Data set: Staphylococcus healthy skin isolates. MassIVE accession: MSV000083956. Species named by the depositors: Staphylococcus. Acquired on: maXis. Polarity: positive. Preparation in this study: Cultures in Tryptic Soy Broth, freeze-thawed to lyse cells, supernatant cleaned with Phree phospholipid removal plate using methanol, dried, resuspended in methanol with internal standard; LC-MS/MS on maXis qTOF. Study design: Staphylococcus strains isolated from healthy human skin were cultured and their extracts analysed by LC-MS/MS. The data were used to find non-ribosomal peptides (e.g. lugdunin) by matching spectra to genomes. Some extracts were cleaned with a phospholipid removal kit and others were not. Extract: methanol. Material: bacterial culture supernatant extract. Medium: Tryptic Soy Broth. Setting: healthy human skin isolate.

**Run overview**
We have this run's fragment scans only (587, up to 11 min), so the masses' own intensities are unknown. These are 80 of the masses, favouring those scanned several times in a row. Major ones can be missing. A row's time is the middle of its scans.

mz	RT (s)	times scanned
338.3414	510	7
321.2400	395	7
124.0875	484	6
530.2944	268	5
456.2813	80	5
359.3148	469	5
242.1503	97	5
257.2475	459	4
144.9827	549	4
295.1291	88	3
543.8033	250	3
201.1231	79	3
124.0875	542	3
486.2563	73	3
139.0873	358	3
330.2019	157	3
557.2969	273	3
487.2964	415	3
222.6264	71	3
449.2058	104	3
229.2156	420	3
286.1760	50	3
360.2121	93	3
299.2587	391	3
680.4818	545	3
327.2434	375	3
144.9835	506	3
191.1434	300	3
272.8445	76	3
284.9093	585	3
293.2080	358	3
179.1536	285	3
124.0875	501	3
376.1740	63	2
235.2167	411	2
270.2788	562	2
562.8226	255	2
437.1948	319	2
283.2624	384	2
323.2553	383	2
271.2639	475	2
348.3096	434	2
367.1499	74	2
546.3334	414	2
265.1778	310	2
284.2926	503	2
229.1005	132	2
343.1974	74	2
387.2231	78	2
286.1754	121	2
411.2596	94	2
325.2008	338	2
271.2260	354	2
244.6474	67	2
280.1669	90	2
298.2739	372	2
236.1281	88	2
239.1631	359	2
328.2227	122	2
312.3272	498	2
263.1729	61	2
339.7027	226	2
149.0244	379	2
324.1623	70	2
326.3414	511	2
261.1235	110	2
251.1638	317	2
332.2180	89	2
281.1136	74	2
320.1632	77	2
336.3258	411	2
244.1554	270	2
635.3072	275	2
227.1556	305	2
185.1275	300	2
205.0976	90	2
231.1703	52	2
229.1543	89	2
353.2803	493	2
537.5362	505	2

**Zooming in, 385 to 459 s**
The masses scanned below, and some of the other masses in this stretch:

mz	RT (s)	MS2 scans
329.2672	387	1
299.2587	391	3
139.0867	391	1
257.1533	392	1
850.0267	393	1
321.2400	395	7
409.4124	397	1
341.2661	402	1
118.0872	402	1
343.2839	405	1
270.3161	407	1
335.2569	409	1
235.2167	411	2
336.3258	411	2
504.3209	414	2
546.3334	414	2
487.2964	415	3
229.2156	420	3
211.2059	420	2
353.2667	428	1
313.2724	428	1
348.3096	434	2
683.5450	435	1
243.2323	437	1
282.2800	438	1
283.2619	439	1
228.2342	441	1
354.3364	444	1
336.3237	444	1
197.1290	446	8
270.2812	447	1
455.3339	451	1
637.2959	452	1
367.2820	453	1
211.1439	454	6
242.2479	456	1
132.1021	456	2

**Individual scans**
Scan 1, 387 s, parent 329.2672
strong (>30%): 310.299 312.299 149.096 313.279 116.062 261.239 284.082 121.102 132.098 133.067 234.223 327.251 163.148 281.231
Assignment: Low-mass fragments fit 121.102 C9H13+.

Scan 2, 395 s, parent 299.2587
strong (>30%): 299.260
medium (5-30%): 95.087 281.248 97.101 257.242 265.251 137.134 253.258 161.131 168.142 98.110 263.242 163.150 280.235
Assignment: Tentative composition C18H35O3+.

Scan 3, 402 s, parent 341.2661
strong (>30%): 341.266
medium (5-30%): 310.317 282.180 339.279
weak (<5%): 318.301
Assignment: Tentative composition C20H37O4+. This ion alone may not settle the call.

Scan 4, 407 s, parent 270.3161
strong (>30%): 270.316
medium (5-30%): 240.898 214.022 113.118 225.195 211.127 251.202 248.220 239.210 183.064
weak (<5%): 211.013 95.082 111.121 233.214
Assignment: Tentative composition C18H40N+. A better scan would help confirm this.

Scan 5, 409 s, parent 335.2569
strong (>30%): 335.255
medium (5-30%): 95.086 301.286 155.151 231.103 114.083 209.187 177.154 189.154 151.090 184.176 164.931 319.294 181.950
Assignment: Tentative composition C19H36NaO3+. This ion alone may not settle the call.

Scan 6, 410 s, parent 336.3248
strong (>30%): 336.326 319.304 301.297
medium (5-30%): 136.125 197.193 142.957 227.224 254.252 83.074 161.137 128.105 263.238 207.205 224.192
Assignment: Tentative composition C22H42NO+. A better scan would help confirm this.

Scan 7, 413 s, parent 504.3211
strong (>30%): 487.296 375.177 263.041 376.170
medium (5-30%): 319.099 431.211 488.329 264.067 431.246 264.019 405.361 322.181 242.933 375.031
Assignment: Tentative composition C29H47NO4P+. This ion alone may not settle the call.

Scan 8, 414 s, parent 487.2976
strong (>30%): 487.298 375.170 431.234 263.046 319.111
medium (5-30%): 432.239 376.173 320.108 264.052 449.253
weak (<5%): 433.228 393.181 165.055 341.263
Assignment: [M+H]+ of C29H43O4P; best candidate, uncertain: CC(C)(C)c1cc2c(c(C(C)(C)C)c1)OP(=O)(O)Oc1c(cc(C(C)(C)C)cc1C(C)(C)C)C2.
Peaks:
487.298 = precursor
431.234 = C25H36O4P+ (C4H8 lost)
375.170 = C21H28O4P+
319.111 = C17H20O4P+
Chance of each structure for C29H43O4P [M+H]+:
0.55 CC(C)(C)c1cc2c(c(C(C)(C)C)c1)OP(=O)(O)Oc1c(cc(C(C)(C)C)cc1C(C)(C)C)C2
0.03 COP1(=O)Oc2c(cc(C(C)(C)C)cc2C(C)(C)C)-c2cc(C(C)(C)C)cc(C(C)(C)C)c2O1
0.03 CC(C)(C)c1cc(C(C)(C)C)c2cc1Cc1cc(c(C(C)(C)C)cc1C(C)(C)C)OP(=O)(O)O2
0.39 other

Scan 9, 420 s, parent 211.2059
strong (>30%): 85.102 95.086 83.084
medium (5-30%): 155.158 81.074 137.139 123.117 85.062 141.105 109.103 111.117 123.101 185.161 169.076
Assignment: Tentative composition C14H27O+.
Peaks:
123.117 = C9H15+ (C5H12O lost)
111.117 = C8H15+
95.086 = C7H11+
85.102 = C6H13+
83.084 = C6H11+
Chance of each structure for C14H26O [M+H]+:
0.09 7E-Tetradecen-2-one, CCCCCCC=CCCCCC(C)=O
0.06 tetradec-13-en-2-one, C=CCCCCCCCCCCC(C)=O
0.85 other

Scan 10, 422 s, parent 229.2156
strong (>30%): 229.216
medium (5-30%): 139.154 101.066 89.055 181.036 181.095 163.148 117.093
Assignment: Tentative composition C14H29O2+.

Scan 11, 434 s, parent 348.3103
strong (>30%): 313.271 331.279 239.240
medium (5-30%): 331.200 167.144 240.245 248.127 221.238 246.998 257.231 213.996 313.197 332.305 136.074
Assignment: Composition C19H42NO4+; not identified further. A better scan would help confirm this.

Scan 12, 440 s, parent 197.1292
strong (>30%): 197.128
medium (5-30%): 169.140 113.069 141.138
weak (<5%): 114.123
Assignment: Ion C10H17N2O2+, likely [M+H]+ of C10H16N2O2; structure open. A better scan would help confirm this.
Peaks:
197.128 = precursor
141.138 = C8H17N2+ (C2O2 lost)
113.069 = C5H9N2O+ (C5H8O lost)

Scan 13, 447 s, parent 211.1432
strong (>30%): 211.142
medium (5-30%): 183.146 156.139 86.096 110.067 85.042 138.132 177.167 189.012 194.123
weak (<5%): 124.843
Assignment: Ion C11H19N2O2+, likely [M+H]+ of C11H18N2O2; structure open.

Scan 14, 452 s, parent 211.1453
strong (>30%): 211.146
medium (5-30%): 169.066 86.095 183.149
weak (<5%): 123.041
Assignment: Tentative composition C11H19N2O2+.
Peaks:
211.146 = precursor
183.149 = C10H19N2O+ (CO lost)
86.095 = C5H12N+
Chance of each structure for C11H18N2O2 [M+H]+:
0.36 Cyclo(proline-leucine), CC(C)CC1NC(=O)C2CCCN2C1=O
0.64 other

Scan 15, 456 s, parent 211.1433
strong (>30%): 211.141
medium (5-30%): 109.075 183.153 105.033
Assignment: Ion C11H19N2O2+, likely [M+H]+ of C11H18N2O2; structure open.
Peaks:
211.141 = precursor
109.075 = C6H9N2+
105.033 = C7H5O+
Chance of each structure for C11H18N2O2 [M+H]+:
0.22 Cyclo(proline-leucine), CC(C)CC1NC(=O)C2CCCN2C1=O
0.78 other

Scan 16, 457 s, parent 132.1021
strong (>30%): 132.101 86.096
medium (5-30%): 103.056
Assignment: [M+H]+ of C6H13NO2; a weak lead is Leucine, CC(C)CC(N)C(=O)O or something close to it.
Peaks:
132.101 = precursor
86.096 = C5H12N+ (CH2O2 lost)
Chance of each structure for C6H13NO2 [M+H]+:
0.30 Leucine, CC(C)CC(N)C(=O)O
0.05 Isoleucine, CCC(C)C(N)C(=O)O
0.65 other

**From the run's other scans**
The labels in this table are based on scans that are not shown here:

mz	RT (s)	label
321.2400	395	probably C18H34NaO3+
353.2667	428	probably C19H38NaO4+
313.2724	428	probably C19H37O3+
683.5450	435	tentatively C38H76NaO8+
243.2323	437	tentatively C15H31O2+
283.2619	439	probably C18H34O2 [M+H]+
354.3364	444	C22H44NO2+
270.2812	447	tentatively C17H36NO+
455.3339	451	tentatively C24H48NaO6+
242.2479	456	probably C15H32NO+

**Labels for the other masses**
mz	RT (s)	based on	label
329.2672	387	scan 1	unknown
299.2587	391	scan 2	tentatively C18H35O3+
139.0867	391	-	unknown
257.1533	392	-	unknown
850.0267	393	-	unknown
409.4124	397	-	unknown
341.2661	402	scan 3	tentatively C20H37O4+
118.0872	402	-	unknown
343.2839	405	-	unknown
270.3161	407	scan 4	tentatively C18H40N+
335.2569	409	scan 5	tentatively C19H36NaO3+
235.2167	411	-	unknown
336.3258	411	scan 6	tentatively C22H42NO+
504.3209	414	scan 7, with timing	probably [M+NH4]+ of the molecule that gives 487.2964 (C29H43O4P), usually a lab contaminant
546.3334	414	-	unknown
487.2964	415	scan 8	tentatively CC(C)(C)c1cc2c(c(C(C)(C)C)c1)OP(=O)(O)Oc1c(cc(C(C)(C)C)cc1C(C)(C)C)C2, C29H43O4P [M+H]+, usually a lab contaminant
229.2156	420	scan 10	tentatively C14H29O2+
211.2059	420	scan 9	tentatively C14H27O+
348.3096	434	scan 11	probably C19H42NO4+
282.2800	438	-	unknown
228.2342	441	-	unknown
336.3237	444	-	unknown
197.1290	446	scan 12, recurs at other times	probably C10H16N2O2 [M+H]+ (perhaps background, or a peak's tail)
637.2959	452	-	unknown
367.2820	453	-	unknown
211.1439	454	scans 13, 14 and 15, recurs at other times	probably C11H18N2O2 [M+H]+ (perhaps background, or a peak's tail)
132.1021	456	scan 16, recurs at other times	tentatively Leucine or an isomer, C6H13NO2 [M+H]+ (perhaps background, or a peak's tail)

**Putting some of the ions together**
- At 415 s, 2 masses probably come from one molecule, tentatively CC(C)(C)c1cc2c(c(C(C)(C)C)c1)OP(=O)(O)Oc1c(cc(C(C)(C)C)cc1C(C)(C)C)C2 (C29H43O4P), usually a lab contaminant: 487.2964 [M+H]+ and 504.3209 [M+NH4]+.